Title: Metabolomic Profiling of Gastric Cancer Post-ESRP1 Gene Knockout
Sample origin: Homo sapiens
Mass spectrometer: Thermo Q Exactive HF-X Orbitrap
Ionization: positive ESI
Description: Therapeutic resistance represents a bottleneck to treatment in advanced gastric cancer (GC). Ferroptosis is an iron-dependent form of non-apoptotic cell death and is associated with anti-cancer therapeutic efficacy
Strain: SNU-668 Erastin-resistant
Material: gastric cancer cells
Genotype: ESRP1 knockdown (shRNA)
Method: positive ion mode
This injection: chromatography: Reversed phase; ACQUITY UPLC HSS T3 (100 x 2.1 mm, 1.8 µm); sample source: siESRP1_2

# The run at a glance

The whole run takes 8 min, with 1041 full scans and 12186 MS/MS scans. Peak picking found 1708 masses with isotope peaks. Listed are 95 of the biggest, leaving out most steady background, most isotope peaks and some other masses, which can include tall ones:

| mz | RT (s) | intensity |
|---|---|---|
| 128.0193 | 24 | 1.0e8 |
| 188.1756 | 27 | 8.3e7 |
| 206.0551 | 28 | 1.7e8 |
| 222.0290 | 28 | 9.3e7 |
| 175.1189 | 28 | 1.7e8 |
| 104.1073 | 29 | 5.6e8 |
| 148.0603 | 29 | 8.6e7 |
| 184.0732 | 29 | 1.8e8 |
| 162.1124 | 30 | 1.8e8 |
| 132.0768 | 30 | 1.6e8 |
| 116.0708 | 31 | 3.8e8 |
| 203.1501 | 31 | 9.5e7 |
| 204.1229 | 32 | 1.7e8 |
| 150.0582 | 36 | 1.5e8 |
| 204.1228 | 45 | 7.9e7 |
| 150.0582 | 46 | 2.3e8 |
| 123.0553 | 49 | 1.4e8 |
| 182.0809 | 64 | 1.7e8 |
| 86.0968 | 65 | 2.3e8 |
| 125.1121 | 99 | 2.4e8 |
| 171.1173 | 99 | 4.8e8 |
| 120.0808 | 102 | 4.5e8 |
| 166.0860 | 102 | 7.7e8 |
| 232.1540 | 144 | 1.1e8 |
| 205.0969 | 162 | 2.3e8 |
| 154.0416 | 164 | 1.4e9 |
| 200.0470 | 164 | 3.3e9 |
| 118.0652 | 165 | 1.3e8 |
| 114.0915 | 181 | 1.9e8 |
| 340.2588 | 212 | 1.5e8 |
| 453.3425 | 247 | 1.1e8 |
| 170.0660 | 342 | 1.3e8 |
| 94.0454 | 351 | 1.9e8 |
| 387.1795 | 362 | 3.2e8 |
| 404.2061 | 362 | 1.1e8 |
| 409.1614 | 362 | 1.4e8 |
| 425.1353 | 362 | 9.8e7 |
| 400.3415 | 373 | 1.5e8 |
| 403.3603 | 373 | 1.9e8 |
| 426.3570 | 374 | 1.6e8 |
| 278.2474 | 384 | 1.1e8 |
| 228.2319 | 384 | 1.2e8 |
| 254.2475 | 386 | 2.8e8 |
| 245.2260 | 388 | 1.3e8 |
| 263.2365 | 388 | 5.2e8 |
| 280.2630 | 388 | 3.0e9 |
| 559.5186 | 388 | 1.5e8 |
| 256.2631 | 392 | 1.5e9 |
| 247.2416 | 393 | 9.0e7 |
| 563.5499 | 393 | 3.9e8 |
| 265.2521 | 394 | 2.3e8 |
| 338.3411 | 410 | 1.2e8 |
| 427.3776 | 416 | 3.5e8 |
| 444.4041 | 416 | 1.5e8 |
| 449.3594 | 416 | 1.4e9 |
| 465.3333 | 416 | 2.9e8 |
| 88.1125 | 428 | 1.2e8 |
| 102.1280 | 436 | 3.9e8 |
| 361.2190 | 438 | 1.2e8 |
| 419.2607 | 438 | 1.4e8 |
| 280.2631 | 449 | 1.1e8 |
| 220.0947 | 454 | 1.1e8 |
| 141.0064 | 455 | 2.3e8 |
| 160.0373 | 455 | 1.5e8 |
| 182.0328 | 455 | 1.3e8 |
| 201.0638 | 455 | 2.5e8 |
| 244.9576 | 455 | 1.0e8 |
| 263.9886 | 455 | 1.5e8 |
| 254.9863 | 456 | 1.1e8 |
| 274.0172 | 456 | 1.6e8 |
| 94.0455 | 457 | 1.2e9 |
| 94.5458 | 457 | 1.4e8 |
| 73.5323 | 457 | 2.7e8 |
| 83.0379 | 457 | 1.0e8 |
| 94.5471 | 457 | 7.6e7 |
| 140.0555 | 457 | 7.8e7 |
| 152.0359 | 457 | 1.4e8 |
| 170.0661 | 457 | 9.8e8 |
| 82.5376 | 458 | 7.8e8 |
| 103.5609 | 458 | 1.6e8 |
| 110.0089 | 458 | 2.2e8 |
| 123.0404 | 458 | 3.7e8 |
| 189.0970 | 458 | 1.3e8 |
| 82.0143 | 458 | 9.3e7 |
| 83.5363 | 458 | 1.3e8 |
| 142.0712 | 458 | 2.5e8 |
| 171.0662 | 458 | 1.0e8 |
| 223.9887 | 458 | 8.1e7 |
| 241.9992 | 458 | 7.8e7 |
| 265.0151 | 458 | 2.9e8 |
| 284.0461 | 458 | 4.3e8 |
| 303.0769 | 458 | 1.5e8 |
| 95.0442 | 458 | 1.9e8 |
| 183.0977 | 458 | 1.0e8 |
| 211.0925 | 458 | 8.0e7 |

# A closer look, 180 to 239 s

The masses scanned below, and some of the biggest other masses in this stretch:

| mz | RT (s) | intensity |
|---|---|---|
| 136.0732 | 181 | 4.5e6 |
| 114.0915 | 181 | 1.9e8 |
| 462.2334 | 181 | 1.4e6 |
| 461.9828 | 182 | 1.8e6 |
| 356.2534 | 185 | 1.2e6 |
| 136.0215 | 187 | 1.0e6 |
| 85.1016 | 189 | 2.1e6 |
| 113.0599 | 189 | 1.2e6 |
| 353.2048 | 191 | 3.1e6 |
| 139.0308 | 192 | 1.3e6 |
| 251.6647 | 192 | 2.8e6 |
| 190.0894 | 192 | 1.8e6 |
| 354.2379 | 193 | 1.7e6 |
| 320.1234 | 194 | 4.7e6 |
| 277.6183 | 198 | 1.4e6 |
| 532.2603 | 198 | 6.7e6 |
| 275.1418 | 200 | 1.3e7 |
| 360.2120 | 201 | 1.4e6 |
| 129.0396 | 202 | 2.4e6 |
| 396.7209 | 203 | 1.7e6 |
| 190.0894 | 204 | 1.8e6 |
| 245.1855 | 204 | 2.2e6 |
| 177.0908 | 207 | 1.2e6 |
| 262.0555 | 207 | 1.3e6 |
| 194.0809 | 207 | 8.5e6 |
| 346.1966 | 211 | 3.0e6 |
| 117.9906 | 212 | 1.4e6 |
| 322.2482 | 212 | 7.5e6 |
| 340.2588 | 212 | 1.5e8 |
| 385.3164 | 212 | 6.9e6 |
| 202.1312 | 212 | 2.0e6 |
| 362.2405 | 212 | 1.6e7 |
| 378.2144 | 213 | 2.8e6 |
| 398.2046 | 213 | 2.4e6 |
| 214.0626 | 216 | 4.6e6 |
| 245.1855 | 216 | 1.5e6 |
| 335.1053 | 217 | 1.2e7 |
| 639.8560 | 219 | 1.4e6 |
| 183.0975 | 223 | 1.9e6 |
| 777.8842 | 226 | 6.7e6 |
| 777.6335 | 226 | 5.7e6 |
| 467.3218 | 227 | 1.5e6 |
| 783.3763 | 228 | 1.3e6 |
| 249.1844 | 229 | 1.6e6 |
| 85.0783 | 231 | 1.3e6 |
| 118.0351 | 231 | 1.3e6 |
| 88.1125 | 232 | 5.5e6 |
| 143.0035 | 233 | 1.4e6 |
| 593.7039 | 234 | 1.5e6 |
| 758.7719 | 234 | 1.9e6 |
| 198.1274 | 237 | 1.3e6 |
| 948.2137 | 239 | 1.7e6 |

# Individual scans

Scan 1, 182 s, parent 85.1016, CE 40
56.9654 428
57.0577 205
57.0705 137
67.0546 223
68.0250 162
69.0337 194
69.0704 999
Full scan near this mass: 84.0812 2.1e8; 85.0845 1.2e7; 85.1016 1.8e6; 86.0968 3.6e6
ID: By mass alone: 69.0704 C5H9+, 57.0705 C4H9+. The spectrum may be mixed.

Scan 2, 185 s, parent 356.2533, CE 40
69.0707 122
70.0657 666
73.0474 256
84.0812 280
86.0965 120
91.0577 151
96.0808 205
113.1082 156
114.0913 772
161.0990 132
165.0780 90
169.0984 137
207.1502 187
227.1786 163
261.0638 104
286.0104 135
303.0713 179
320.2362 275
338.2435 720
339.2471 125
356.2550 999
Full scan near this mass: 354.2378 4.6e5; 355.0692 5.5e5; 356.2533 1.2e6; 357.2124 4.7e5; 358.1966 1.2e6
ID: Formula candidates: C18H34N3O4+, score 0.88. Top candidate: [M+H]+ of C18H33N3O4. If C18H34N3O4+: assigned product ions: 338.2435 C18H32N3O3+, 207.1502 C12H19N2O+, 114.0913 C6H12NO+, 113.1082 C6H13N2+, 96.0808 C6H10N+, 86.0965 C5H12N+, 84.0812 C5H10N+, 70.0657 C4H8N+, 69.0707 C5H9+. Mass differences fit H2O to 338.2435.

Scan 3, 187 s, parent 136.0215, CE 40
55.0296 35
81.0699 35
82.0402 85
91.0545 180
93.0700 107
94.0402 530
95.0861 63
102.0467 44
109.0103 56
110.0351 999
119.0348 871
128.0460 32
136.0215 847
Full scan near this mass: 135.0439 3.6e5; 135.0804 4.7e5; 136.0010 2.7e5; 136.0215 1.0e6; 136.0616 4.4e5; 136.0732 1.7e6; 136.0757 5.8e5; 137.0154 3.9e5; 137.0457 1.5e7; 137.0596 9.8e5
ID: Tentative composition C7H6NS+. This spectrum alone may not be enough to confirm it. Much of the strong signal is not assigned to this ion. The spectrum may be mixed.

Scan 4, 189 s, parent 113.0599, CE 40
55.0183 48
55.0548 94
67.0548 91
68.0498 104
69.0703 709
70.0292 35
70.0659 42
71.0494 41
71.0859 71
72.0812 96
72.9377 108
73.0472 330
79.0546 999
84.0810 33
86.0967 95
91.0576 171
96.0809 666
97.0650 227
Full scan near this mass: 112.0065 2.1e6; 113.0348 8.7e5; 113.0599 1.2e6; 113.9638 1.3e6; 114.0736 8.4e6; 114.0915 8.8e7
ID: C6H9O2+; most likely C6H8O2 as [M+H]+. No structure assigned.

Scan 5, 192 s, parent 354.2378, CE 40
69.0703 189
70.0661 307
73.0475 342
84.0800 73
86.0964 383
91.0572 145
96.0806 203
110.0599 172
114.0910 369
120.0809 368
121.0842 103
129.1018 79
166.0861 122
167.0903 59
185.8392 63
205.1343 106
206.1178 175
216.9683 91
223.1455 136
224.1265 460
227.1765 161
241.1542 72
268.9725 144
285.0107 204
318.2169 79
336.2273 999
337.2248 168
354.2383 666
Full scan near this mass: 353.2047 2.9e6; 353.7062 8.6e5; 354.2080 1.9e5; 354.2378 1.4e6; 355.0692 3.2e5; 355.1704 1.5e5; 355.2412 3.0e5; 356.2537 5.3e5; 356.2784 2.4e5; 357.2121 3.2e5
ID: Tentative composition C18H32N3O4+.

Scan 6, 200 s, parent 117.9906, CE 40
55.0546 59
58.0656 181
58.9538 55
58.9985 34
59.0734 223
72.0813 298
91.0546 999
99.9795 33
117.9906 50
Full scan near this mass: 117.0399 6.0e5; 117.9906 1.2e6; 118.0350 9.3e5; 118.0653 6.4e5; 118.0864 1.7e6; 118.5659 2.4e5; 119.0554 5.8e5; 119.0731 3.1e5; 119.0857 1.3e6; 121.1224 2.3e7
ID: Unknown. The spectrum may be mixed.

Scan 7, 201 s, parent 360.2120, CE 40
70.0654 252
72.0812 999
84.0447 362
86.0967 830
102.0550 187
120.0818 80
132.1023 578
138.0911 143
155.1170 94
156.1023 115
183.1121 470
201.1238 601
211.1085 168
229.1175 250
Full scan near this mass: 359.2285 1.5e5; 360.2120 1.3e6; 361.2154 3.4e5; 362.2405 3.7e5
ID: [M+H]+ of C16H29N3O6; a weak lead is Glu-Val-Leu, CC(C)CC(NC(=O)C(NC(=O)C(N)CCC(=O)O)C(C)C)C(=O)O or something close to it. Confidence 0.52.
Fragment ions:
  70.0654 C4H8N+
  72.0812 C4H10N+
  84.0447 C4H6NO+
  86.0967 C5H12N+
  102.0550 C4H8NO2+
  120.0818 C8H10N+
  132.1023 C6H14NO2+
  138.0911 C8H12NO+
  156.1023 C8H14NO2+
  183.1121 C9H15N2O2+
  201.1238 C9H17N2O3+
  211.1085 C10H15N2O3+

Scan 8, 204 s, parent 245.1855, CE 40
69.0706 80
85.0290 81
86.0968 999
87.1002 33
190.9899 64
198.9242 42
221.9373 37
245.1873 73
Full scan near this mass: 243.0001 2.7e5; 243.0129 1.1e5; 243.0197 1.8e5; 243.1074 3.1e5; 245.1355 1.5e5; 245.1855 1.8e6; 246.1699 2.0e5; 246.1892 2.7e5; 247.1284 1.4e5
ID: C12H25N2O3+; most likely C12H24N2O3 as [M+H]+. No structure assigned. Confidence 0.97.
Fragment ions:
  69.0706 C5H9+
  85.0290 C4H5O2+
  86.0968 C5H12N+
  245.1873 C12H25N2O3+ precursor
Ranked candidates for C12H24N2O3 [M+H]+:
  0.06 Isoleucylisoleucine, CCC(C)C(N)C(=O)NC(C(=O)O)C(C)CC
  0.05 Leucylleucine, CC(C)CC(N)C(=O)NC(CC(C)C)C(=O)O
  0.05 H-Leu-Ile-OH, CCC(C)C(NC(=O)C(N)CC(C)C)C(=O)O
  0.04 H-Ile-Leu-OH, CCC(C)C(N)C(=O)NC(CC(C)C)C(=O)O
  0.80 other

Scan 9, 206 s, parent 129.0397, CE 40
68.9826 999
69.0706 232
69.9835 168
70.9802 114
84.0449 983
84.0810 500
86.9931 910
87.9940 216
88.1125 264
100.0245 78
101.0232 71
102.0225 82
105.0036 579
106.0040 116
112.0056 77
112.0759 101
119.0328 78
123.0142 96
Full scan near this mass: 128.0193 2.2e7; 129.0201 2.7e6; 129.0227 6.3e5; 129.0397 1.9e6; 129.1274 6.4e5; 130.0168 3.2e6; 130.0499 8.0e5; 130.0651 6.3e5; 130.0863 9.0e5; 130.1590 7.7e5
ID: Reads as magnesium adduct ion (MgC4H9O3+). Confidence 0.75. The spectrum may be mixed.

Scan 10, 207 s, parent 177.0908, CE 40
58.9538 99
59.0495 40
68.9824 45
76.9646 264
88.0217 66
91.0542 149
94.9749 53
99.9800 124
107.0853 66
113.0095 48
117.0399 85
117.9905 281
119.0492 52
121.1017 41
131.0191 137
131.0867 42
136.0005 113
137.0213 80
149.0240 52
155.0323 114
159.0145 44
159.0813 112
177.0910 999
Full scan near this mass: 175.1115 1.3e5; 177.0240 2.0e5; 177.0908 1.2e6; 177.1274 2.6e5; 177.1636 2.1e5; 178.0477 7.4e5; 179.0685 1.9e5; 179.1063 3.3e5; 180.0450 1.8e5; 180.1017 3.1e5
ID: Composition C11H13O2+; not identified further. Another ion of the same compound would help confirm this.

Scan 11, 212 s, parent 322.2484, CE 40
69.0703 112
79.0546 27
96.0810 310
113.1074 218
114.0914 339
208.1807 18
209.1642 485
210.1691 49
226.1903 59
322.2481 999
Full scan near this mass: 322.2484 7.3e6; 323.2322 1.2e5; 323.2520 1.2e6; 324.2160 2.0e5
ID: Tentative composition C18H32N3O2+. Confidence 0.83.
Fragment ions:
  69.0703 C5H9+
  79.0546 C6H7+
  96.0810 C6H10N+
  113.1074 C6H13N2+
  114.0914 C6H12NO+
  209.1642 C12H21N2O+
  322.2481 C18H32N3O2+ precursor

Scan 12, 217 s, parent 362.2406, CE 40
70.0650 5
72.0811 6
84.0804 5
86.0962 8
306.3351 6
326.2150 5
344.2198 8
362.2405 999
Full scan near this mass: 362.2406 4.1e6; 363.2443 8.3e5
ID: [M+Na]+ of C18H33N3O3, probably O=C1CCCCCNC(=O)CCCCCNC(=O)CCCCCN1. Confidence 0.70. Class: Lactams. Another ion of the same compound would help confirm this.
Fragment ions:
  70.0650 C4H8N+
  72.0811 C4H10N+
  84.0804 C5H10N+
  86.0962 C5H12N+
  362.2405 C18H33N3NaO3+ precursor

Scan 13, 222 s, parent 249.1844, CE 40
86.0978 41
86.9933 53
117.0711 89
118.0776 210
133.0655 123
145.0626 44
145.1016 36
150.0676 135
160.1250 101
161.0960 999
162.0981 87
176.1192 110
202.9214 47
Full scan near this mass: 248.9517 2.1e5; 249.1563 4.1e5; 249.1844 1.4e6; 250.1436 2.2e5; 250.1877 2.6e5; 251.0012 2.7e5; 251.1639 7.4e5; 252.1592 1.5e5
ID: C16H25O2+; most likely C16H24O2 as [M+H]+. No structure assigned. Confidence 0.76.
Fragment ions:
  118.0776 C9H10+•
  133.0655 C9H9O+
  150.0676 C9H10O2+•
  160.1250 C12H16+•
  161.0960 C11H13O+ (loss of C5H12O)
  176.1192 C12H16O+•

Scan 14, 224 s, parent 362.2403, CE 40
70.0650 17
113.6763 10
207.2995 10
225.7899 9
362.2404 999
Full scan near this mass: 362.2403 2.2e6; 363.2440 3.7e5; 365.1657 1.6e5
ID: Composition C18H33N3NaO3+; not identified further. Another ion of the same compound would help confirm this.

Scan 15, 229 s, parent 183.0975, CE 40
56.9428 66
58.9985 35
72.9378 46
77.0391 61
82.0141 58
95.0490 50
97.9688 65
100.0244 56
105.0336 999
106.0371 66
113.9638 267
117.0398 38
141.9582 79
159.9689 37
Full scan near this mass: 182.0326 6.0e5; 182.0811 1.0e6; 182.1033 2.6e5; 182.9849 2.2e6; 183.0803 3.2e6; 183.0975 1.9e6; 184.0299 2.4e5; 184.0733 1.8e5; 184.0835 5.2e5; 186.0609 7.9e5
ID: No confident match or formula. The spectrum may be mixed.

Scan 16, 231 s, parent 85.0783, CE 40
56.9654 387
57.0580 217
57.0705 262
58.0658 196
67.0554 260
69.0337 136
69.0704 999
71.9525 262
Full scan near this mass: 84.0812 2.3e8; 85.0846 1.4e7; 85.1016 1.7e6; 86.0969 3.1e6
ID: By mass alone: 57.0705 C4H9+. The spectrum may be mixed.

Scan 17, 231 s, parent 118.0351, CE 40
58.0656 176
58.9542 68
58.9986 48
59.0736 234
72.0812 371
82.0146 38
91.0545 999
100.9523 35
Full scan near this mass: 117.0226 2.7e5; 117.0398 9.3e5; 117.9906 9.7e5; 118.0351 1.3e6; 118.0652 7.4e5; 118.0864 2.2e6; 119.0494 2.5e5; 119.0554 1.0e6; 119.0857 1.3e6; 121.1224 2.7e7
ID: Not annotated. The spectrum may be mixed.

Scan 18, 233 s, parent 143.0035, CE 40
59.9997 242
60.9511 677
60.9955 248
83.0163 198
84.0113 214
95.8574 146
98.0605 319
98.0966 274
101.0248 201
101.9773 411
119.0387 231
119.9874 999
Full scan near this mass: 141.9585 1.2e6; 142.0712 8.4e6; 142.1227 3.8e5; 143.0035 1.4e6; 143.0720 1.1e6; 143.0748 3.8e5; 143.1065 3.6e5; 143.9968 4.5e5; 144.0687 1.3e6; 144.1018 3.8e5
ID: No confident match or formula. The spectrum may be mixed.

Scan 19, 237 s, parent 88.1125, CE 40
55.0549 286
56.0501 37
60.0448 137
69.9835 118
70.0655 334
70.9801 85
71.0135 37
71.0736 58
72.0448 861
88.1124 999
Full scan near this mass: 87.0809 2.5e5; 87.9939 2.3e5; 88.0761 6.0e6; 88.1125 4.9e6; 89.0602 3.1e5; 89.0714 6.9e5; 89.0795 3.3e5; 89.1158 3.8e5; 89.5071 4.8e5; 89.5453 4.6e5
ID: No annotation. The spectrum may be mixed.

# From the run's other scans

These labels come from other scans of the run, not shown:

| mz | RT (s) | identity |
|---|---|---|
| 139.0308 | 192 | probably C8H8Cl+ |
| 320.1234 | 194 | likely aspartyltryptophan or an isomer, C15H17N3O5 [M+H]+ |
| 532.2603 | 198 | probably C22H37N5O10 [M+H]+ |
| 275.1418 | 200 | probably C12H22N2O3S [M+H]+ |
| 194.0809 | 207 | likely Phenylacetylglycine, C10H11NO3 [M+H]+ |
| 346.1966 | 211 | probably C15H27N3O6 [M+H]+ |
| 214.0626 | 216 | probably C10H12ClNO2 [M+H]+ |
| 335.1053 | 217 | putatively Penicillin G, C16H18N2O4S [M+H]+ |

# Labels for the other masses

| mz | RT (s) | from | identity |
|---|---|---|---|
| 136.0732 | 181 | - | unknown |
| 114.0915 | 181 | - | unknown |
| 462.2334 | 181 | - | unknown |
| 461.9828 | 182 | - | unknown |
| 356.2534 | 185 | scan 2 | unknown |
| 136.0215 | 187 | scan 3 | tentatively C7H6NS+ (the spectrum may be mixed) |
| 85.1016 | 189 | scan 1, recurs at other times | unknown (perhaps background, or a peak's tail) |
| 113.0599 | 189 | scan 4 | probably C6H8O2 [M+H]+ |
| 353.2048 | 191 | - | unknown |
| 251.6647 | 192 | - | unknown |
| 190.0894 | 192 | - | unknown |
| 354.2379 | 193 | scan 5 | tentatively C18H32N3O4+ |
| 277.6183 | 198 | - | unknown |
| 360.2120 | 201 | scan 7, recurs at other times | tentatively Glu-Val-Leu or an isomer, C16H29N3O6 [M+H]+ (perhaps background, or a peak's tail) |
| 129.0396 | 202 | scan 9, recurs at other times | probably a magnesium adduct ion (perhaps background, or a peak's tail) |
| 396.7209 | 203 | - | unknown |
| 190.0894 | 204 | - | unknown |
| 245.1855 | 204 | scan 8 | probably C12H24N2O3 [M+H]+ |
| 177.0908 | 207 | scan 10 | probably C11H13O2+ |
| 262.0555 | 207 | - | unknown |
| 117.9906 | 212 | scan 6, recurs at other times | unknown (perhaps background, or a peak's tail) |
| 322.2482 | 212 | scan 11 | tentatively C18H32N3O2+ |
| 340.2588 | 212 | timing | probably [M+H]+ of the molecule that gives 362.2405 (likely O=C1CCCCCNC(=O)CCCCCNC(=O)CCCCCN1), usually a lab contaminant |
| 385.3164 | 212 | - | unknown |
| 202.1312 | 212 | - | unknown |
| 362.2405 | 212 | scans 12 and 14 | likely O=C1CCCCCNC(=O)CCCCCNC(=O)CCCCCN1, C18H33N3O3 [M+Na]+, usually a lab contaminant |
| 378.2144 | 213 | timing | probably [M+K]+ of the molecule that gives 362.2405 (likely O=C1CCCCCNC(=O)CCCCCNC(=O)CCCCCN1), usually a lab contaminant |
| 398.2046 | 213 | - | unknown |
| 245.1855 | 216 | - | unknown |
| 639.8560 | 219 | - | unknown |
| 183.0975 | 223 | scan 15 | unknown |
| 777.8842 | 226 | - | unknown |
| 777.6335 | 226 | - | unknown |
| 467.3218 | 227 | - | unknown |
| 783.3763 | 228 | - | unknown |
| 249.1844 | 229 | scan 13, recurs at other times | probably C16H24O2 [M+H]+ (perhaps background, or a peak's tail) |
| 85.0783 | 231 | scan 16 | unknown |
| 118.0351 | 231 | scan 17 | unknown |
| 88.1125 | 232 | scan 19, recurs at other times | unknown (perhaps background, or a peak's tail) |
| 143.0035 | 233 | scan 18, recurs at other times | unknown (perhaps background, or a peak's tail) |
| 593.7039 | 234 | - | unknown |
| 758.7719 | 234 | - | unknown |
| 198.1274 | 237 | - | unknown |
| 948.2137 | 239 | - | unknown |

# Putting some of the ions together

- At 212 s, 3 masses probably come from one molecule, likely O=C1CCCCCNC(=O)CCCCCNC(=O)CCCCCN1 (C18H33N3O3), usually a lab contaminant: 362.2405 [M+Na]+, 340.2588 [M+H]+ and 378.2144 [M+K]+.